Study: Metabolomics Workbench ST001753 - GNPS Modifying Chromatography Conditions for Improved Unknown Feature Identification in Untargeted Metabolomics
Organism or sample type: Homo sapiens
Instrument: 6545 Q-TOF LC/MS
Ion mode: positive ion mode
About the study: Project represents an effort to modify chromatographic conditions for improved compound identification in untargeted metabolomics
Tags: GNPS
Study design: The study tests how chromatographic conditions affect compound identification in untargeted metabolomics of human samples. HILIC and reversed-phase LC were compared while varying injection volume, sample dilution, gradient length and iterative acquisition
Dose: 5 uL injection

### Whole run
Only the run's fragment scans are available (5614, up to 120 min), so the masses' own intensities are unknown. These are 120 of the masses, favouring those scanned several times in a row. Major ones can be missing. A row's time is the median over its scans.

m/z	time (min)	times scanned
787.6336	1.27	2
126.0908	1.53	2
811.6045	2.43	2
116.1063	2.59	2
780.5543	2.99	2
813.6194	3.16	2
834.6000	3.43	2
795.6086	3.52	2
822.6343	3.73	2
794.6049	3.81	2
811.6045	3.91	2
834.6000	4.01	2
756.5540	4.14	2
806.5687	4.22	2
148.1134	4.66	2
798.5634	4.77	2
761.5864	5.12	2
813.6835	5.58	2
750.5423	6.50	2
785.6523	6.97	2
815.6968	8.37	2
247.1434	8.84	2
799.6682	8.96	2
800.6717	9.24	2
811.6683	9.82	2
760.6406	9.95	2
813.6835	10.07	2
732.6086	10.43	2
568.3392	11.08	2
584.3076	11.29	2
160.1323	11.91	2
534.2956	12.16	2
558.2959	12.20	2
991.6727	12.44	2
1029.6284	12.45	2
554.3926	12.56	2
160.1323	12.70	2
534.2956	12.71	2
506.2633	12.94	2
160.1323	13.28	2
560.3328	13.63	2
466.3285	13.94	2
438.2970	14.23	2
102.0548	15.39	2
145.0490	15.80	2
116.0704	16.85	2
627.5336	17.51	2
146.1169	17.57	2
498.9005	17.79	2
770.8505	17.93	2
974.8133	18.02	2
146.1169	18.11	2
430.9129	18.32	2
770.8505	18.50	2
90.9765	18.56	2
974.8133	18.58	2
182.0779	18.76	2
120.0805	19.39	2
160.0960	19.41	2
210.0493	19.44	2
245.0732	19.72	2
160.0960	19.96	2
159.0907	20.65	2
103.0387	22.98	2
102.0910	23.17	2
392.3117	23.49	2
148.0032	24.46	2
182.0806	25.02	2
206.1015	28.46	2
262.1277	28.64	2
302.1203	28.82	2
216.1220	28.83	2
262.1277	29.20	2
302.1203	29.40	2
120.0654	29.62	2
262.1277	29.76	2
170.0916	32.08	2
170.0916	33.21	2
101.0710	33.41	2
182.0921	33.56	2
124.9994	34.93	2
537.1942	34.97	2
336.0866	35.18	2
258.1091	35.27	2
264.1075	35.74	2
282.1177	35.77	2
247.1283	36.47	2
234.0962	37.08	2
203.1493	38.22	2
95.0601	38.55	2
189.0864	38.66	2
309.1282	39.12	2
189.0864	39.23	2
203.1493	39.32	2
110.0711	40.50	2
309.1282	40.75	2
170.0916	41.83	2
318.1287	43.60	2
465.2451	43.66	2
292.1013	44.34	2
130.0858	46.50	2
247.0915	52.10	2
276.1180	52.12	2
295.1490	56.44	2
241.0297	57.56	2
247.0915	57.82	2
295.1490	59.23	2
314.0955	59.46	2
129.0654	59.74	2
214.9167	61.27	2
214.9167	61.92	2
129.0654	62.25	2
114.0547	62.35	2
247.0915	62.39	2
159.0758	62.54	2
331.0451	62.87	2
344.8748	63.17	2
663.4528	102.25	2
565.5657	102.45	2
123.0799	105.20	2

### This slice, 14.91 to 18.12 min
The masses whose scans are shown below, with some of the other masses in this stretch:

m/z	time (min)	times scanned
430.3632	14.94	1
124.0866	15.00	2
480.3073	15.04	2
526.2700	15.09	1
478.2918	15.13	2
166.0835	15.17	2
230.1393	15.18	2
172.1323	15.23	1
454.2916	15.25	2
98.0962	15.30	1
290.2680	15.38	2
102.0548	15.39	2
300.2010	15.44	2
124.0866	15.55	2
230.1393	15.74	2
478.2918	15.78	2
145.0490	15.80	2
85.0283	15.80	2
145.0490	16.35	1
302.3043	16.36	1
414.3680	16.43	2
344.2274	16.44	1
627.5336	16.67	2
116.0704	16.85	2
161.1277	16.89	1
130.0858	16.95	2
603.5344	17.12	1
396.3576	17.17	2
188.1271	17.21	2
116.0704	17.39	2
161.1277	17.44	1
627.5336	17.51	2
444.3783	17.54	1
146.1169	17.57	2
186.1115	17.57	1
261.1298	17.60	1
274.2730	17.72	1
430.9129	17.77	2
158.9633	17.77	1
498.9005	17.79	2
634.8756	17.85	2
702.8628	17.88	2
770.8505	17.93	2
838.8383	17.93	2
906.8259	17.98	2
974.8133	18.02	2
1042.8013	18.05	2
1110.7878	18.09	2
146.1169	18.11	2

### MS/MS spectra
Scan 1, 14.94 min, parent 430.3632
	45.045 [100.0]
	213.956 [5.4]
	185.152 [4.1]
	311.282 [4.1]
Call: Tentative formulas, best first: C23H48N3O4+, score 0.35. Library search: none.

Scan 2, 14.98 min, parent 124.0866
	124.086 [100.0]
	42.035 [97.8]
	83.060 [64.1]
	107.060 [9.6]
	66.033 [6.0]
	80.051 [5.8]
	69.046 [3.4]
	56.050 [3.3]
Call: Composition C6H10N3+; not identified further.
Annotated peaks:
- 124.086: precursor
- 107.060: C6H7N2+
- 83.060: C4H7N2+
- 66.033: C4H4N+
- 42.035: C2H4N+

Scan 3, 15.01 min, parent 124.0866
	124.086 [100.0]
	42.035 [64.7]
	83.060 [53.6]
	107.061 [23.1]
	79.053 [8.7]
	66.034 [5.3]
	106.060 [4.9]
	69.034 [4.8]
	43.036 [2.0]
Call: Composition C6H10N3+; not identified further.
Annotated peaks:
- 124.086: precursor
- 107.061: C6H7N2+
- 83.060: C4H7N2+
- 66.034: C4H4N+
- 42.035: C2H4N+

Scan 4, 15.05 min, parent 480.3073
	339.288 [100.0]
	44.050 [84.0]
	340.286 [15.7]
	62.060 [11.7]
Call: lysophosphatidylethanolamine; LPE 18:1; C23H46NO7P; [M+H]+.
Annotated peaks:
- 340.286: C20H38NO3+
- 339.288: C21H39O3+
- 62.060: C2H8NO+
- 44.050: C2H6N+

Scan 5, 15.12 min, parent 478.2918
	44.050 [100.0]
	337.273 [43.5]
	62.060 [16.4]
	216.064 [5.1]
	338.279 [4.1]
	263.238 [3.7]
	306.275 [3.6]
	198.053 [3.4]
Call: LPE 18:2, C23H44NO7P, [M+H]+; lysophosphatidylethanolamine by its class-specific fragments.
Annotated peaks:
- 337.273: C21H37O3+
- 62.060: C2H8NO+
- 44.050: C2H6N+

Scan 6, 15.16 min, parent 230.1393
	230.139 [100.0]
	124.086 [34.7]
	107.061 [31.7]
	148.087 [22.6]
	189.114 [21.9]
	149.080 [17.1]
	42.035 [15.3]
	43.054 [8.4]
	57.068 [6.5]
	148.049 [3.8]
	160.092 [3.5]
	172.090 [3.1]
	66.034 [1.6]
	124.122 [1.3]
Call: Composition C12H16N5+; not identified further. Likely class: Diazines.
Annotated peaks:
- 230.139: precursor
- 189.114: C10H13N4+
- 148.087: C8H10N3+
- 124.086: C6H10N3+
- 107.061: C6H7N2+
- 66.034: C4H4N+
- 43.054: C3H7+
- 42.035: C2H4N+

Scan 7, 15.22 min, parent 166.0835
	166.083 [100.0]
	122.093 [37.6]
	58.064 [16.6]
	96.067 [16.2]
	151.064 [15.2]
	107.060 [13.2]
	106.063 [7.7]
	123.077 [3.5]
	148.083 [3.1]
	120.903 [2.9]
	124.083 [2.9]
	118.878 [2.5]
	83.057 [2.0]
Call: Best ion formula, uncertain: C7H13NNaO2+.
Annotated peaks:
- 166.083: precursor
- 123.077: C6H12NaO+
- 122.093: C6H13NNa+
- 106.063: C5H9NNa+
- 58.064: C3H8N+

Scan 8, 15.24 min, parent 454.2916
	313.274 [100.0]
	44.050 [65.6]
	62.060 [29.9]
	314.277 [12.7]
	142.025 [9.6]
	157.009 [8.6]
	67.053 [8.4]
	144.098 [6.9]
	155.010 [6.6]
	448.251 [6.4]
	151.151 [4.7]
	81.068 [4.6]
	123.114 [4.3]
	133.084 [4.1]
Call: Fragments are those of a lysophosphatidylethanolamine. Mass fits LPE 16:0, C21H44NO7P, as [M+H]+.
Annotated peaks:
- 313.274: C19H37O3+
- 155.010: C3H8O5P+
- 142.025: C2H9NO4P+
- 62.060: C2H8NO+
- 44.050: C2H6N+

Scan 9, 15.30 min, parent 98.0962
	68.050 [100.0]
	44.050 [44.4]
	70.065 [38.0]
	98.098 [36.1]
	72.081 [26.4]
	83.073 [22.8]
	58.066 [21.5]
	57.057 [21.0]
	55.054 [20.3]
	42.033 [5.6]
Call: Composition C6H12N+; not identified further.
Annotated peaks:
- 72.081: C4H10N+
- 70.065: C4H8N+
- 68.050: C4H6N+
- 55.054: C4H7+
- 44.050: C2H6N+
- 42.033: C2H4N+
Candidates for C6H12N [M]+, with the chance of each:
- 1-methyl-1-azoniabicyclo[3.1.0]hexane, C[N+]12CCCC1C2 28%
- 5,5-dimethyl-5-azoniabicyclo[2.1.0]pentane, C[N+]1(C)C2CCC21 13%
- cyclobutylidene(dimethyl)azanium, C[N+](C)=C1CCC1 4%
- other 55%

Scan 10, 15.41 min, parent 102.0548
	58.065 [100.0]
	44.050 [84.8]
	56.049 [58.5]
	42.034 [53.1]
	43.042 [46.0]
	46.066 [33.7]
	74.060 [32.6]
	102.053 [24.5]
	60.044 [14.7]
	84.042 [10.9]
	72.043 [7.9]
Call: Likely formula C4H7NO2 ([M+H]+, ion C4H8NO2+).
Annotated peaks:
- 74.060: C3H8NO+
- 72.043: C3H6NO+
- 60.044: C2H6NO+
- 58.065: C3H8N+
- 56.049: C3H6N+
- 46.066: C2H8N+
- 44.050: C2H6N+
- 42.034: C2H4N+
Candidates for C4H7NO2 [M+H]+, with the chance of each:
- 3-(dimethylamino)oxiran-2-one, CN(C)C1OC1=O 10%
- 1-methylaziridine-2-carboxylic acid, CN1CC1C(=O)O 7%
- other 83%

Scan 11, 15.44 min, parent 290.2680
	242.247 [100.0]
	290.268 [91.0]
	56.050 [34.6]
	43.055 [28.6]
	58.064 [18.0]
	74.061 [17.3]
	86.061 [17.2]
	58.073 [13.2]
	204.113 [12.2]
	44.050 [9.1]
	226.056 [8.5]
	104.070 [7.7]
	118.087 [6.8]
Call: Composition C16H36NO3+; not identified further.
Annotated peaks:
- 290.268: precursor
- 242.247: C15H32NO+
- 118.087: C5H12NO2+
- 104.070: C4H10NO2+
- 86.061: C4H8NO+
- 74.061: C3H8NO+
- 58.064: C3H8N+
- 56.050: C3H6N+
- 44.050: C2H6N+
- 43.055: C3H7+
Candidates for C16H35NO3 [M+H]+, with the chance of each:
- N,N-bis(2-hydroxyethyl)dodecan-1-amine oxide, CCCCCCCCCCCC[N+]([O-])(CCO)CCO 51%
- other 49%

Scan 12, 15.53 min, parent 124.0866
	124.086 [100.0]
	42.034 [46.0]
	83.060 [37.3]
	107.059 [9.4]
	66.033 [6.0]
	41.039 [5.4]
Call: Composition C6H10N3+; not identified further.
Annotated peaks:
- 124.086: precursor
- 83.060: C4H7N2+
- 66.033: C4H4N+
- 42.034: C2H4N+
- 41.039: C3H5+

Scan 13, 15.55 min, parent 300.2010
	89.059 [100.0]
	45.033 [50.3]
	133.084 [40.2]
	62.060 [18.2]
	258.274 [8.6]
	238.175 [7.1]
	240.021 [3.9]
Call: Likely Hexaethylene glycol, OCCOCCOCCOCCOCCOCCO (C12H26O7, [M+NH4]+).
Annotated peaks:
- 89.059: C4H9O2+
- 45.033: C2H5O+
Candidates for C12H26O7 [M+NH4]+, with the chance of each:
- Hexaethylene glycol, OCCOCCOCCOCCOCCOCCO 89%
- other 11%

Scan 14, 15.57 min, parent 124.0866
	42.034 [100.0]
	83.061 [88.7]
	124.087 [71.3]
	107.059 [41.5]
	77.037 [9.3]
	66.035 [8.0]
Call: Composition C6H10N3+; not identified further.
Annotated peaks:
- 124.087: precursor
- 107.059: C6H7N2+
- 83.061: C4H7N2+
- 66.035: C4H4N+
- 42.034: C2H4N+

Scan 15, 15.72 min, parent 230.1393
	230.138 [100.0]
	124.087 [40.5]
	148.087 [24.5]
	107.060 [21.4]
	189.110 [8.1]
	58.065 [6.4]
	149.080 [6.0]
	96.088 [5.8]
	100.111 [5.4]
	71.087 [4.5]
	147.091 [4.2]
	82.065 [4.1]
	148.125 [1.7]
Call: Composition C12H16N5+; not identified further. Likely class: Diazines.
Annotated peaks:
- 230.138: precursor
- 148.087: C8H10N3+
- 147.091: C9H11N2+
- 124.087: C6H10N3+
- 107.060: C6H7N2+
- 82.065: C5H8N+
- 71.087: C5H11+
- 58.065: C3H8N+

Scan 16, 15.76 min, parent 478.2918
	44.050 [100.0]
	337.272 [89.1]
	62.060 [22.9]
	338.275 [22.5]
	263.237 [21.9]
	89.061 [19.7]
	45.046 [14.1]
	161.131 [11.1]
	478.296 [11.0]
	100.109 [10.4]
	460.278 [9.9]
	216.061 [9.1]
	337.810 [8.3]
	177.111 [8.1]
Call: LPE 18:2, C23H44NO7P, [M+H]+; lysophosphatidylethanolamine by its class-specific fragments. Double-bond position and branching are not determined.
Annotated peaks:
- 478.296: precursor
- 460.278: C23H43NO6P+
- 337.272: C21H37O3+
- 263.237: C18H31O+
- 216.061: C5H15NO6P+
- 177.111: C8H17O4+
- 62.060: C2H8NO+
- 44.050: C2H6N+

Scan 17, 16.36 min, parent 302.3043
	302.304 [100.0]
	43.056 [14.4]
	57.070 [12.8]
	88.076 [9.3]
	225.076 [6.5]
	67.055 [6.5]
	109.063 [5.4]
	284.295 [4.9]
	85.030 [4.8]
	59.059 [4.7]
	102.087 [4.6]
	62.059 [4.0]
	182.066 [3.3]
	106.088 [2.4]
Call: Composition C18H40NO2+; not identified further.

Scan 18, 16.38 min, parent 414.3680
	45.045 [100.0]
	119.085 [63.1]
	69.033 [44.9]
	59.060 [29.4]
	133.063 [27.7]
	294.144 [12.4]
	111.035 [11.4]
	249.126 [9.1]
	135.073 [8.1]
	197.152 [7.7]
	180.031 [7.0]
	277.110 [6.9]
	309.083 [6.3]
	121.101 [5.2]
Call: Small ions: 121.101 C9H13+, 119.085 C9H11+, 59.060 C2H7N2+. Tentative formulas, best first: C23H48N3O3+, score 0.38. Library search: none.

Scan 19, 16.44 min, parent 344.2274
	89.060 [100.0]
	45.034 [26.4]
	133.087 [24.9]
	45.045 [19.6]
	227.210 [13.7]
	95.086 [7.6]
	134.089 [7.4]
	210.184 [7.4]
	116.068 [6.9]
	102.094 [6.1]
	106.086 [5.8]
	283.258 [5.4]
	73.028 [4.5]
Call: Small ions: 106.086 C4H12NO2+, 95.086 C7H11+, 89.060 C4H9O2+, 45.034 C2H5O+. No formula scored well. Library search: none.

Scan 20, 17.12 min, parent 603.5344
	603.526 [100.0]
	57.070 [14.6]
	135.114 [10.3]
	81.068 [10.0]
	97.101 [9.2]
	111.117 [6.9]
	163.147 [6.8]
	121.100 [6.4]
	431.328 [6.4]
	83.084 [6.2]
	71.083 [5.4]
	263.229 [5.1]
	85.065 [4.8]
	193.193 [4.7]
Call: Small ions: 111.117 C8H15+, 97.101 C7H13+, 85.065 C5H9O+, 57.070 C4H9+. No formula scored well. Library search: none.

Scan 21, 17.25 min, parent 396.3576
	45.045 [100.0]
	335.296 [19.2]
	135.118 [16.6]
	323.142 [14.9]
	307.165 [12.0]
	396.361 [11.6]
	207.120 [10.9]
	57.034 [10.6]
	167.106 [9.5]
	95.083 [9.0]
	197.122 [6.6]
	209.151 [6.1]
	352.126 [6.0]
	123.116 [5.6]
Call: Small ions: 135.118 C10H15+, 57.034 C3H5O+. Tentative formulas, best first: C23H46N3O2+, score 0.27. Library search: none.

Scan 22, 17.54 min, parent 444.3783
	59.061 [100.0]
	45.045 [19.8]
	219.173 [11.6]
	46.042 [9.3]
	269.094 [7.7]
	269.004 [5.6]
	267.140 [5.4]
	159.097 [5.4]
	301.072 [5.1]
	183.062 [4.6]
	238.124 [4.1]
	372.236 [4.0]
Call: Small ions: 59.061 C2H7N2+. Tentative formulas, best first: C24H50N3O4+, score 0.14. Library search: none.

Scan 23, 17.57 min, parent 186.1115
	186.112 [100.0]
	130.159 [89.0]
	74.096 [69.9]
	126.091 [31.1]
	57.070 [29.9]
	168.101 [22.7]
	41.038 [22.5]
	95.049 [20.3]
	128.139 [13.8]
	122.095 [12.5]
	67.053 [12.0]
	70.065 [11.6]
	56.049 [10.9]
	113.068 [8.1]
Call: Likely formula C9H15NO3 ([M+H]+, ion C9H16NO3+).
Annotated peaks:
- 186.112: precursor
- 168.101: C9H14NO2+
- 126.091: C7H12NO+
- 122.095: C8H12N+
- 95.049: C6H7O+
- 74.096: C4H12N+
- 70.065: C4H8N+
- 67.053: C5H7+
- 57.070: C4H9+
- 56.049: C3H6N+
- 41.038: C3H5+
Candidates for C9H15NO3 [M+H]+, with the chance of each:
- Ecgonine, CN1C2CCC1C(C(=O)O)C(O)C2 11%
- other 89%

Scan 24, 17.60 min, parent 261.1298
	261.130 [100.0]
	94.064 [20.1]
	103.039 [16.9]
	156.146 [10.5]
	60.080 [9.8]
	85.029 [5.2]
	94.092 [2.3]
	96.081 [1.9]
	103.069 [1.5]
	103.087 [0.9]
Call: Composition C10H22NaO6+; not identified further. This ion alone may not settle the call.

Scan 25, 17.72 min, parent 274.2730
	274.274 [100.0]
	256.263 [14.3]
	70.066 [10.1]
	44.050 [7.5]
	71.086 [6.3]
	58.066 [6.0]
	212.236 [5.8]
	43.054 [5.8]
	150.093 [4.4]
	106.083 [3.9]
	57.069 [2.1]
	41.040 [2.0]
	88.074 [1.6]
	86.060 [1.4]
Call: Tentatively Lauryldiethanolamine, CCCCCCCCCCCCN(CCO)CCO or a related isomer (C16H35NO2, [M+H]+).
Annotated peaks:
- 274.274: precursor
- 256.263: C16H34NO+
- 212.236: C14H30N+
- 86.060: C4H8NO+
- 71.086: C5H11+
- 70.066: C4H8N+
- 58.066: C3H8N+
- 57.069: C4H9+
- 44.050: C2H6N+
- 43.054: C3H7+

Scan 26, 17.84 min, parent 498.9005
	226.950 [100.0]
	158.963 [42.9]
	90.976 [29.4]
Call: Likely salt cluster ion.

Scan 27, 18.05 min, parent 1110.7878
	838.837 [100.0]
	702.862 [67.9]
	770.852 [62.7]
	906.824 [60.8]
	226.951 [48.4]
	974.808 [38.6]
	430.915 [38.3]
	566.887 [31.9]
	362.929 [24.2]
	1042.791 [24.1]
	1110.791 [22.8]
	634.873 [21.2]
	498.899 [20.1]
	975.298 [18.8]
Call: Likely salt cluster ion.

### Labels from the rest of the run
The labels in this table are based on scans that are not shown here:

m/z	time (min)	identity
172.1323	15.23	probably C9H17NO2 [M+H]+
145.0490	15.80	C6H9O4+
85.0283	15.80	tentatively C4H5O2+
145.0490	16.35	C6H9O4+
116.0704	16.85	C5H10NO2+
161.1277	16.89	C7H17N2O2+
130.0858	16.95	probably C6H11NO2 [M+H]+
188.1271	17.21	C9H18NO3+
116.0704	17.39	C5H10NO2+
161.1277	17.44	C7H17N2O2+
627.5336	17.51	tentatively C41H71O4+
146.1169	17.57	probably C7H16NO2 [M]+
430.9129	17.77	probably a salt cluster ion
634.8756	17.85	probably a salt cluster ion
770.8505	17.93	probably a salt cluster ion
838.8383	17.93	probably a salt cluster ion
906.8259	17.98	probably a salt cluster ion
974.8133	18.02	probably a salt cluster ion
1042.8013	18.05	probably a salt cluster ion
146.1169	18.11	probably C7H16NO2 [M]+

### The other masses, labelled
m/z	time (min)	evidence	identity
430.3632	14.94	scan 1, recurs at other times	not assigned (perhaps background, or a peak's tail)
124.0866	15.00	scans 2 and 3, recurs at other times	C6H10N3+ (perhaps background, or a peak's tail)
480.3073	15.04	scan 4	LPE 18:1, C23H46NO7P [M+H]+
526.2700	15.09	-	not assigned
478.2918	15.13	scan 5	LPE 18:2, C23H44NO7P [M+H]+
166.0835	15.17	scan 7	tentatively C7H13NNaO2+
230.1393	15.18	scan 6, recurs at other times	C12H16N5+ (perhaps background, or a peak's tail)
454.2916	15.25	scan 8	LPE 16:0, C21H44NO7P [M+H]+
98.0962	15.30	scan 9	C6H12N+
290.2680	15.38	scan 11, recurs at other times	C16H36NO3+ (perhaps background, or a peak's tail)
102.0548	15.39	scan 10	probably C4H7NO2 [M+H]+
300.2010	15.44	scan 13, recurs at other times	likely Hexaethylene glycol, C12H26O7 [M+NH4]+, usually a lab contaminant (perhaps background, or a peak's tail)
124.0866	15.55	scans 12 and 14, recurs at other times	C6H10N3+ (perhaps background, or a peak's tail)
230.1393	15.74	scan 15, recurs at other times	C12H16N5+ (perhaps background, or a peak's tail)
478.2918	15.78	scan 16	LPE 18:2, C23H44NO7P [M+H]+
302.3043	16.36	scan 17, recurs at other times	probably C18H40NO2+ (perhaps background, or a peak's tail)
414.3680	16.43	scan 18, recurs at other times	not assigned (perhaps background, or a peak's tail)
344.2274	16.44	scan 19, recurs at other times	not assigned (perhaps background, or a peak's tail)
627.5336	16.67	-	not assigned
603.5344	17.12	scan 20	not assigned
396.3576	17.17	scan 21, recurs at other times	not assigned (perhaps background, or a peak's tail)
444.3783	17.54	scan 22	not assigned
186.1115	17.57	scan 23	probably C9H15NO3 [M+H]+
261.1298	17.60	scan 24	probably C10H22NaO6+
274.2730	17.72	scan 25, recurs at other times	tentatively Lauryldiethanolamine or an isomer, C16H35NO2 [M+H]+, usually a lab contaminant (perhaps background, or a peak's tail)
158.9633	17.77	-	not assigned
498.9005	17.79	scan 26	probably a salt cluster ion
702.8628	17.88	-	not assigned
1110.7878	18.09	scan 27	probably a salt cluster ion